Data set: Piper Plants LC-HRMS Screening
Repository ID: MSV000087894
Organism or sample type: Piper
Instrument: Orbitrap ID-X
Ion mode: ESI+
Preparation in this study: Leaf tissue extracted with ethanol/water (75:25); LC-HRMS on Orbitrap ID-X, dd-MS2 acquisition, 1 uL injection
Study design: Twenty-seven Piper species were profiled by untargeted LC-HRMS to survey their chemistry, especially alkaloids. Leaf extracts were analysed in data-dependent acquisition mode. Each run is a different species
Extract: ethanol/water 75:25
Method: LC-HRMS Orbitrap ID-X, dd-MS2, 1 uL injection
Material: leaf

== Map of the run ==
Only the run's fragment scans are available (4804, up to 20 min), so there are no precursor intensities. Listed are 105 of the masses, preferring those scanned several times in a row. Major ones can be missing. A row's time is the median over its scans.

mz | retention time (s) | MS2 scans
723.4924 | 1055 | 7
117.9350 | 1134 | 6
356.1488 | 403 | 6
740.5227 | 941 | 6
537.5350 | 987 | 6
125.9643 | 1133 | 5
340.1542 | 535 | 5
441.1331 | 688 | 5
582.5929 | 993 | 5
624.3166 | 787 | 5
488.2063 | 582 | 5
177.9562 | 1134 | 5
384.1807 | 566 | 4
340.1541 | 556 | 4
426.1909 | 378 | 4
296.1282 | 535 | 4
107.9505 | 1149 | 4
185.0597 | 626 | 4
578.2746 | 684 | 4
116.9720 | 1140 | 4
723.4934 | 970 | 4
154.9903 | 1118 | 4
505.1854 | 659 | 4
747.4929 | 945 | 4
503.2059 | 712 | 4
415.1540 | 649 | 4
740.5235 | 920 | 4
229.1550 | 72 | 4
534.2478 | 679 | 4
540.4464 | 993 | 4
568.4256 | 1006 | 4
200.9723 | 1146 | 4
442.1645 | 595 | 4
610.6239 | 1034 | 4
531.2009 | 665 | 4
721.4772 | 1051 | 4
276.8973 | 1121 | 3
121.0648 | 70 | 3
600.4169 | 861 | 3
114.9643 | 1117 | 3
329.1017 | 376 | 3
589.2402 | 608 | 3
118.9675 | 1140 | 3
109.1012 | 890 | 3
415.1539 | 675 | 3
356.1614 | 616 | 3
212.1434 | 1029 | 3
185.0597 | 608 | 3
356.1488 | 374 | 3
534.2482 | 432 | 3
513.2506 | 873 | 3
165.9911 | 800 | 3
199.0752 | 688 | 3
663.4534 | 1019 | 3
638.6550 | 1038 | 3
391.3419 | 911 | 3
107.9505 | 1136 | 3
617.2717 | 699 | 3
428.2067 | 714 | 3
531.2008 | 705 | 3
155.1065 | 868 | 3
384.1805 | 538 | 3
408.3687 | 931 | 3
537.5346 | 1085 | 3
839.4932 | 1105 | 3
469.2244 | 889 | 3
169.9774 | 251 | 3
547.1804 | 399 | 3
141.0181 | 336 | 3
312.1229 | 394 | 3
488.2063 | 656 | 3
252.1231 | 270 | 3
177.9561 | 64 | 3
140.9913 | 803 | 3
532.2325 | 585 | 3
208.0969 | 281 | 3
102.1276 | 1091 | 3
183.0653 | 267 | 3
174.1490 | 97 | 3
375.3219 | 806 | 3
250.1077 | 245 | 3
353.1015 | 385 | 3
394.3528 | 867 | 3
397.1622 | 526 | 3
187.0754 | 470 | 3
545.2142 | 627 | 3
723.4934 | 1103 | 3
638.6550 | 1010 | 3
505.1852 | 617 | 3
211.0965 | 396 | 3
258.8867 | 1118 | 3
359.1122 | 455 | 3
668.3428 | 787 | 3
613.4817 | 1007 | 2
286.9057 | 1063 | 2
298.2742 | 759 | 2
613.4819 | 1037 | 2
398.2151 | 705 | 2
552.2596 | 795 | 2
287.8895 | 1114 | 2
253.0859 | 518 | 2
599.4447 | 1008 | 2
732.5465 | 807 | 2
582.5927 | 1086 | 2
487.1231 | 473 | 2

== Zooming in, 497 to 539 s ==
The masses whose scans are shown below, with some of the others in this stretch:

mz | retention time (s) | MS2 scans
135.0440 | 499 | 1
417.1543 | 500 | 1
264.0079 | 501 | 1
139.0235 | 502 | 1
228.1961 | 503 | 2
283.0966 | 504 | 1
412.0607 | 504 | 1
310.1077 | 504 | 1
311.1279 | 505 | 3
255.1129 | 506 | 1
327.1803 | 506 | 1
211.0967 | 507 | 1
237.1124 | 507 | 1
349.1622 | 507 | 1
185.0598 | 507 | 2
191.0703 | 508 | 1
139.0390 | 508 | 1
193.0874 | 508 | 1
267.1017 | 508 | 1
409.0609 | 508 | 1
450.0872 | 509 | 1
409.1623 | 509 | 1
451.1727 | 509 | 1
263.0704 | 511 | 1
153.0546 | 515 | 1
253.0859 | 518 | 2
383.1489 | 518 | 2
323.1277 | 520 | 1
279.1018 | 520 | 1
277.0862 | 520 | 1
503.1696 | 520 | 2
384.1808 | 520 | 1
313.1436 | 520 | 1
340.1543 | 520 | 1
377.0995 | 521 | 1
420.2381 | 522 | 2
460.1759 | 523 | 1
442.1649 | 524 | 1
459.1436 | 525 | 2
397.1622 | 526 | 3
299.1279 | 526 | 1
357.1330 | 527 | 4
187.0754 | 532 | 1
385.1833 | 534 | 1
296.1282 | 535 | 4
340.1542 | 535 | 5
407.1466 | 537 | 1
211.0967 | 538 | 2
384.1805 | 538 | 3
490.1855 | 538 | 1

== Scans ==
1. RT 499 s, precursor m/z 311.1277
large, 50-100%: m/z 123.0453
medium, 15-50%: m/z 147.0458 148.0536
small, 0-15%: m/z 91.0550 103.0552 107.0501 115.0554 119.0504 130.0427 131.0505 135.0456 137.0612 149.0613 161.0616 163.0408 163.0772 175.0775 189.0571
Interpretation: The ion is C19H19O4+. This scan alone may not settle the call.

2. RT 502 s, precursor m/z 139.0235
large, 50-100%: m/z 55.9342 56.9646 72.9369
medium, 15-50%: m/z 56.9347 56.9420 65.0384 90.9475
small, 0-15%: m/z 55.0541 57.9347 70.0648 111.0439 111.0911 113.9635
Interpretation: Likely inorganic or metal-containing ion. (p = 0.65)

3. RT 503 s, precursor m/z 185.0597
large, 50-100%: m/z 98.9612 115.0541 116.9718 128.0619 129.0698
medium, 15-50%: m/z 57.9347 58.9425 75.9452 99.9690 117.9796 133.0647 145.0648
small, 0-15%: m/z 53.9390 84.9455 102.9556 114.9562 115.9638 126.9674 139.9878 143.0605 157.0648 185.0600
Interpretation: Best ion formula, uncertain: C12H9O2+. (p = 0.77).
Annotated peaks:
m/z 185.0600 precursor
m/z 157.0648 C11H9O+ (loss of CO)
m/z 129.0698 C10H9+ (loss of C2O2)
m/z 128.0619 C10H8+•
m/z 115.0541 C9H7+ (loss of C3H2O2)

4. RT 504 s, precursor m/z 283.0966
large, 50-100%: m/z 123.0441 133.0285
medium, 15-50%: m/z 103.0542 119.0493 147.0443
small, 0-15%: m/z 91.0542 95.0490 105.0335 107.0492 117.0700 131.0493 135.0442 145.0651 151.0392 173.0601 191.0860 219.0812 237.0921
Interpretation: C17H15O4+; most likely C17H14O4 as [M+H]+. No structure assigned. (p = 0.92).
Annotated peaks:
m/z 191.0860 C15H11+ (loss of C2H4O4)
m/z 173.0601 C11H9O2+
m/z 151.0392 C8H7O3+
m/z 147.0443 C9H7O2+
m/z 145.0651 C10H9O+
m/z 135.0442 C8H7O2+
m/z 133.0285 C8H5O2+
m/z 131.0493 C9H7O+
m/z 123.0441 C7H7O2+
m/z 119.0493 C8H7O+
m/z 107.0492 C7H7O+
m/z 105.0335 C7H5O+
m/z 103.0542 C8H7+
m/z 95.0490 C6H7O+
m/z 91.0542 C7H7+

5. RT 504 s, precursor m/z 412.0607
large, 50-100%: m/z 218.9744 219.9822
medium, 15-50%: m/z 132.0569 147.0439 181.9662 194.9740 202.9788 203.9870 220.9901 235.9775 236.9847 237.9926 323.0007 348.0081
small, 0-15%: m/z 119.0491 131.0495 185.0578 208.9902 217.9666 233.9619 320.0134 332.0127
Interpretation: Tentative formulas, best first: C16H15FN3O7S+, score 0.39. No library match.

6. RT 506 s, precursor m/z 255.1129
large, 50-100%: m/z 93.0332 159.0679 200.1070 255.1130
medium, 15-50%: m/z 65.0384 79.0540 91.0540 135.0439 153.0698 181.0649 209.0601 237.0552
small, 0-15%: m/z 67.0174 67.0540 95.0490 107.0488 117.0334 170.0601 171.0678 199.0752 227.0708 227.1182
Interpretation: Best ion formula, uncertain: C15H15N2O2+. (p = 0.78).
Annotated peaks:
m/z 255.1130 precursor
m/z 227.1182 C14H15N2O+ (loss of CO)
m/z 209.0601 C14H9O2+ (loss of CH6N2)
m/z 200.1070 C13H14NO+ (loss of C2HNO)
m/z 199.0752 C13H11O2+ (loss of C2H4N2)
m/z 181.0649 C13H9O+ (loss of C2H6N2O)
m/z 170.0601 C11H8NO+ (loss of C4H7NO)
m/z 159.0679 C10H9NO+•
m/z 153.0698 C12H9+
m/z 135.0439 C8H7O2+
m/z 117.0334 C8H5O+
m/z 107.0488 C7H7O+
m/z 95.0490 C6H7O+
m/z 93.0332 C6H5O+
m/z 91.0540 C7H7+
m/z 79.0540 C6H7+
m/z 67.0540 C5H7+
m/z 67.0174 C4H3O+
m/z 65.0384 C5H5+

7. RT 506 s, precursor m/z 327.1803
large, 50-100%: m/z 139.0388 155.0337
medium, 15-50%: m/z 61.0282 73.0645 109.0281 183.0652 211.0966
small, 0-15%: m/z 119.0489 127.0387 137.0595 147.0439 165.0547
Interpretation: Best ion formula, uncertain: C17H27O6+. (p = 0.66).
Candidates for C17H26O6 [M+H]+, with the chance of each:
Neovasipyrone B, CCC(C)C(O)C(C)=CC(C)(O)c1oc(=O)c(C)c(O)c1CO (0.12)
CCOC(C)OC(=O)C1C2C=CC(C2)C1C(=O)OC(C)OCC (0.04)
something else (0.84)
Annotated peaks:
m/z 211.0966 C11H15O4+
m/z 183.0652 C9H11O4+
m/z 165.0547 C9H9O3+
m/z 155.0337 C7H7O4+
m/z 147.0439 C9H7O2+
m/z 139.0388 C7H7O3+
m/z 137.0595 C8H9O2+
m/z 127.0387 C6H7O3+
m/z 109.0281 C6H5O2+
m/z 73.0645 C4H9O+
m/z 61.0282 C2H5O2+

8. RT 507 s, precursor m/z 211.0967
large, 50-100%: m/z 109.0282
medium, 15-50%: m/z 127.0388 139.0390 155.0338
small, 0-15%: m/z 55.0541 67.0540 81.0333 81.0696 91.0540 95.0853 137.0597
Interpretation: C11H15O4+; most likely C11H14O4 as [M+H]+. No structure assigned. (p = 0.75).
Annotated peaks:
m/z 155.0338 C7H7O4+ (loss of C4H8)
m/z 139.0390 C7H7O3+ (loss of C4H8O)
m/z 127.0388 C6H7O3+ (loss of C5H8O)
m/z 109.0282 C6H5O2+
m/z 95.0853 C7H11+
m/z 91.0540 C7H7+
m/z 81.0696 C6H9+
m/z 81.0333 C5H5O+
m/z 67.0540 C5H7+
m/z 55.0541 C4H7+

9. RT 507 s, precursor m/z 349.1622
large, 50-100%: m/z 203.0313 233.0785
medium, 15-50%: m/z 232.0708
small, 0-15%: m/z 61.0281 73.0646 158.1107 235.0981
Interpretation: Tentative formulas, best first: C17H26NaO6+, score 0.25; C14H30KO7+, score 0.10. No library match.

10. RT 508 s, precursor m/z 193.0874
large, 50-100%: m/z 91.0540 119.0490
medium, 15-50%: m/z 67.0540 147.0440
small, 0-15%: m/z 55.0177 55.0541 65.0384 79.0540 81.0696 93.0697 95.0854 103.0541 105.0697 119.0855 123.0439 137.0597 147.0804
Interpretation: Precursor loses C2H6O to 147.0440. Low-mass fragments fit 137.0597 C8H9O2+, 123.0439 C7H7O2+, 105.0697 C8H9+, 103.0541 C8H7+, 95.0854 C7H11+, 93.0697 C7H9+, 91.0540 C7H7+, 81.0696 C6H9+, 79.0540 C6H7+, 67.0540 C5H7+. No formula scored well. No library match.

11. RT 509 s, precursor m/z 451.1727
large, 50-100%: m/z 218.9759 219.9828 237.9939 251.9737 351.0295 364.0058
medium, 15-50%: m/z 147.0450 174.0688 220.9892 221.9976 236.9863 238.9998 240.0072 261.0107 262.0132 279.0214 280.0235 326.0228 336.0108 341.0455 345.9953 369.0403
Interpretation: Best ion formula, uncertain: C24H28NaO7+. This ion alone may not settle the call. Some main peaks are unassigned, so the spectrum may be mixed.

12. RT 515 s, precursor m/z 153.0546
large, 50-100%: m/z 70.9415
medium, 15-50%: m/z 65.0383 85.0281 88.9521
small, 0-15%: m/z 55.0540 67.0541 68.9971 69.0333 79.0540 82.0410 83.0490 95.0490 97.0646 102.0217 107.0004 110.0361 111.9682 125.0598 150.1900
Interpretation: The ion is C8H9O3+. Some main peaks are unassigned, so the spectrum may be mixed.

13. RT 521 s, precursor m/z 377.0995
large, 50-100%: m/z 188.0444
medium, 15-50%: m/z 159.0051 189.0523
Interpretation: The ion is C20H18NaO6+. (p = 0.94).
Annotated peaks:
m/z 189.0523 C9H10NaO3+
m/z 188.0444 C9H9NaO3+•
m/z 159.0051 C7H4NaO3+

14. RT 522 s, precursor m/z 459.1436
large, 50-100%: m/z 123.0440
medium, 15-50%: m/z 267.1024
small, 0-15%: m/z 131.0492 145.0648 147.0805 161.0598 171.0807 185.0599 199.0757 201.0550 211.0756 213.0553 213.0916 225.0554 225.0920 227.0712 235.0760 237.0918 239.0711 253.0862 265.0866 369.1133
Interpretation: Best ion formula, uncertain: C27H23O7+. (p = 0.63).
Annotated peaks:
m/z 253.0862 C16H13O3+
m/z 211.0756 C14H11O2+
m/z 201.0550 C12H9O3+
m/z 171.0807 C12H11O+
m/z 161.0598 C10H9O2+
m/z 147.0805 C10H11O+
m/z 145.0648 C10H9O+
m/z 131.0492 C9H7O+
m/z 123.0440 C7H7O2+

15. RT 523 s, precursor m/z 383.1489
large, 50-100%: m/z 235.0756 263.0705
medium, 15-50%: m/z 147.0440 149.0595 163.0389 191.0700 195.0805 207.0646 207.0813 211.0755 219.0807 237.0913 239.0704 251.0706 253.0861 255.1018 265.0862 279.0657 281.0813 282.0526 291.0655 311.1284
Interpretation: C22H23O6+; most likely C22H22O6 as [M+H]+. No structure assigned. (p = 0.78).
Annotated peaks:
m/z 282.0526 C16H10O5+•
m/z 265.0862 C17H13O3+
m/z 263.0705 C17H11O3+
m/z 255.1018 C16H15O3+
m/z 253.0861 C16H13O3+
m/z 251.0706 C16H11O3+
m/z 239.0704 C15H11O3+
m/z 237.0913 C16H13O2+
m/z 235.0756 C16H11O2+
m/z 219.0807 C16H11O+
m/z 211.0755 C14H11O2+
m/z 207.0646 C11H11O4+
m/z 195.0805 C14H11O+
m/z 191.0700 C11H11O3+
m/z 163.0389 C9H7O3+
m/z 149.0595 C9H9O2+
m/z 147.0440 C9H7O2+

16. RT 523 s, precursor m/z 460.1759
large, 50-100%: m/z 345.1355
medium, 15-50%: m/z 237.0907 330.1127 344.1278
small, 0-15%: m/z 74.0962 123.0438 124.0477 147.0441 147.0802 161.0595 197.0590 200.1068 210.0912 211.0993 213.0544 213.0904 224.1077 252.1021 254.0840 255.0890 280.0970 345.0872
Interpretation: Best ion formula, uncertain: C27H26NO6+. (p = 0.63).
Annotated peaks:
m/z 345.1355 C22H19NO3+•
m/z 344.1278 C22H18NO3+
m/z 330.1127 C21H16NO3+
m/z 280.0970 C17H14NO3+
m/z 255.0890 C15H13NO3+•
m/z 252.1021 C16H14NO2+
m/z 237.0907 C16H13O2+
m/z 213.0904 C14H13O2+
m/z 213.0544 C13H9O3+
m/z 210.0912 C14H12NO+
m/z 200.1068 C13H14NO+
m/z 197.0590 C13H9O2+
m/z 161.0595 C10H9O2+
m/z 147.0802 C10H11O+
m/z 123.0438 C7H7O2+
m/z 74.0962 C4H12N+

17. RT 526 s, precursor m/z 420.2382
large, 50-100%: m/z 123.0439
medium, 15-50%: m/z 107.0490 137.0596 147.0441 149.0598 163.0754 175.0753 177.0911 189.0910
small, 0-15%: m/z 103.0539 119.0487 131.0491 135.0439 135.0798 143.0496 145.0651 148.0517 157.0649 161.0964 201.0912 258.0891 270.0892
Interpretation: C23H34NO6+; most likely C23H30O6 as [M+NH4]+. No structure assigned. (p = 0.91).
Annotated peaks:
m/z 258.0891 C15H14O4+•
m/z 201.0912 C13H13O2+
m/z 189.0910 C12H13O2+
m/z 177.0911 C11H13O2+
m/z 175.0753 C11H11O2+
m/z 163.0754 C10H11O2+
m/z 157.0649 C11H9O+
m/z 149.0598 C9H9O2+
m/z 147.0441 C9H7O2+
m/z 145.0651 C10H9O+
m/z 143.0496 C10H7O+
m/z 137.0596 C8H9O2+
m/z 135.0798 C9H11O+
m/z 135.0439 C8H7O2+
m/z 131.0491 C9H7O+
m/z 123.0439 C7H7O2+
m/z 119.0487 C8H7O+
m/z 107.0490 C7H7O+
m/z 103.0539 C8H7+

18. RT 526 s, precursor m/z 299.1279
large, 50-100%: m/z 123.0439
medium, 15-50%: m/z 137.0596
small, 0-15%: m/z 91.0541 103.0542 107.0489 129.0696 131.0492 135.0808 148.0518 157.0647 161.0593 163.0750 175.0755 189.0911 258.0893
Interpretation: C18H19O4+; most likely C18H18O4 as [M+H]+. No structure assigned. (p = 0.94).
Candidates for C18H18O4 [M+H]+, with the chance of each:
C=CCc1cc2c(c(OC)c1)OC(c1ccc(O)c(O)c1)C2 (in silico) (0.11)
something else (0.89)
Annotated peaks:
m/z 189.0911 C12H13O2+
m/z 175.0755 C11H11O2+
m/z 157.0647 C11H9O+
m/z 137.0596 C8H9O2+
m/z 131.0492 C9H7O+
m/z 129.0696 C10H9+
m/z 123.0439 C7H7O2+
m/z 107.0489 C7H7O+
m/z 103.0542 C8H7+

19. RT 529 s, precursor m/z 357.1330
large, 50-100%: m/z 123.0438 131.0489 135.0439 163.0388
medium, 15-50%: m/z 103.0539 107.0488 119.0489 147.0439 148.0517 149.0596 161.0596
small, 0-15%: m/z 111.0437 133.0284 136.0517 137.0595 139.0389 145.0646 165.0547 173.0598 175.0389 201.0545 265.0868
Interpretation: The ion is C20H21O6+. (p = 0.99).
Annotated peaks:
m/z 201.0545 C12H9O3+
m/z 175.0389 C10H7O3+
m/z 173.0598 C11H9O2+
m/z 165.0547 C9H9O3+
m/z 163.0388 C9H7O3+
m/z 161.0596 C10H9O2+
m/z 149.0596 C9H9O2+
m/z 148.0517 C9H8O2+•
m/z 147.0439 C9H7O2+
m/z 145.0646 C10H9O+
m/z 139.0389 C7H7O3+
m/z 137.0595 C8H9O2+
m/z 136.0517 C8H8O2+•
m/z 135.0439 C8H7O2+
m/z 133.0284 C8H5O2+
m/z 131.0489 C9H7O+
m/z 123.0438 C7H7O2+
m/z 119.0489 C8H7O+
m/z 111.0437 C6H7O2+
m/z 107.0488 C7H7O+
m/z 103.0539 C8H7+

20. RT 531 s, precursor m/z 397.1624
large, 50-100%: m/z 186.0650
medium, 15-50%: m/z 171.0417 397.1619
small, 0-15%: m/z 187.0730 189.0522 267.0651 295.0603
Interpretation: C21H26NaO6+; most likely C21H26O6 as [M+Na]+. No structure assigned. (p = 0.98).
Candidates for C21H26O6 [M+Na]+, with the chance of each:
CC=Cc1ccc(OC(C)C(O)c2cc(O)c(OC)c(OC)c2)c(OC)c1 (0.10)
CC=Cc1ccc(OC(C)C(O)c2cc(OC)c(O)c(OC)c2)c(OC)c1 (0.06)
something else (0.84)
Annotated peaks:
m/z 397.1619 precursor
m/z 189.0522 C9H10NaO3+
m/z 187.0730 C10H12NaO2+
m/z 186.0650 C10H11NaO2+•
m/z 171.0417 C9H8NaO2+

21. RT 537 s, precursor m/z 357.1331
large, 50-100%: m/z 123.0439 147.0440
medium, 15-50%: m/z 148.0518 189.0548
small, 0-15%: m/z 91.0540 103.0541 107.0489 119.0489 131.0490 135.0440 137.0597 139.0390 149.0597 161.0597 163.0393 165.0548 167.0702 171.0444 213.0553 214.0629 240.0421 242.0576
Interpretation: The ion is C20H21O6+. (p = 0.99).
Annotated peaks:
m/z 189.0548 C11H9O3+
m/z 165.0548 C9H9O3+
m/z 163.0393 C9H7O3+
m/z 149.0597 C9H9O2+
m/z 148.0518 C9H8O2+•
m/z 147.0440 C9H7O2+
m/z 137.0597 C8H9O2+
m/z 135.0440 C8H7O2+
m/z 131.0490 C9H7O+
m/z 123.0439 C7H7O2+
m/z 119.0489 C8H7O+
m/z 107.0489 C7H7O+
m/z 103.0541 C8H7+
m/z 91.0540 C7H7+

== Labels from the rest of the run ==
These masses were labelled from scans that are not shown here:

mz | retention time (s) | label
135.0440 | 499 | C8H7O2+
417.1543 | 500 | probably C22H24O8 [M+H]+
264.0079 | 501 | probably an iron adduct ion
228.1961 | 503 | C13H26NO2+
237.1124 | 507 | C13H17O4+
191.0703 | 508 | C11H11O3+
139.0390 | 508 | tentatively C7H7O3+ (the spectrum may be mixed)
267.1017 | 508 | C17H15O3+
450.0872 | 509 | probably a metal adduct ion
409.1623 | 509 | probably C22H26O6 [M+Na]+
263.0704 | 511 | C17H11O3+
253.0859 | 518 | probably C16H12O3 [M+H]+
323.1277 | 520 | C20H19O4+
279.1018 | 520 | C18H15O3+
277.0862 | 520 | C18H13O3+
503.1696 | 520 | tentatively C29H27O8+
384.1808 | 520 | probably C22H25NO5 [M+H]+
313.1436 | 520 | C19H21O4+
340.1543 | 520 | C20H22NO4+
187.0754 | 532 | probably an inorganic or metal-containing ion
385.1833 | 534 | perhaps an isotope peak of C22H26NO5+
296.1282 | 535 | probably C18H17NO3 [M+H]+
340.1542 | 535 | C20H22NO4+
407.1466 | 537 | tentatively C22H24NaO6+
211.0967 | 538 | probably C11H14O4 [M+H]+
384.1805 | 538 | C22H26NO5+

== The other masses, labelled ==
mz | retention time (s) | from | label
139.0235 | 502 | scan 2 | probably an inorganic or metal-containing ion
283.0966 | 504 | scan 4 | probably C17H14O4 [M+H]+
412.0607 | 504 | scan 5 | no label
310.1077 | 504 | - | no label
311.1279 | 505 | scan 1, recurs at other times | probably C19H19O4+ (perhaps background, or a peak's tail)
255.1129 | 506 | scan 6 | tentatively C15H15N2O2+
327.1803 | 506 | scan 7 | tentatively C17H27O6+
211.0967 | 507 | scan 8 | probably C11H14O4 [M+H]+
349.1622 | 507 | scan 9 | no label
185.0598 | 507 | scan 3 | tentatively C12H9O2+
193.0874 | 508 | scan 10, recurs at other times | no label (perhaps background, or a peak's tail)
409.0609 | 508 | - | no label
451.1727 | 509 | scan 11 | tentatively C24H28NaO7+ (the spectrum may be mixed)
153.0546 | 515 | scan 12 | probably C8H9O3+ (the spectrum may be mixed)
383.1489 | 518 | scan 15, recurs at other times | probably C22H22O6 [M+H]+ (perhaps background, or a peak's tail)
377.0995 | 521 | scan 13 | C20H18NaO6+
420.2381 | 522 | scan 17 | probably C23H30O6 [M+NH4]+
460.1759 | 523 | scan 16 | tentatively C27H26NO6+
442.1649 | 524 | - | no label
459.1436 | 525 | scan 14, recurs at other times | tentatively C27H23O7+ (perhaps background, or a peak's tail)
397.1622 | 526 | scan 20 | probably C21H26O6 [M+Na]+
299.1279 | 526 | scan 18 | probably C18H18O4 [M+H]+
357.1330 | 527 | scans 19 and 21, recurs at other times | C20H21O6+ (perhaps background, or a peak's tail)
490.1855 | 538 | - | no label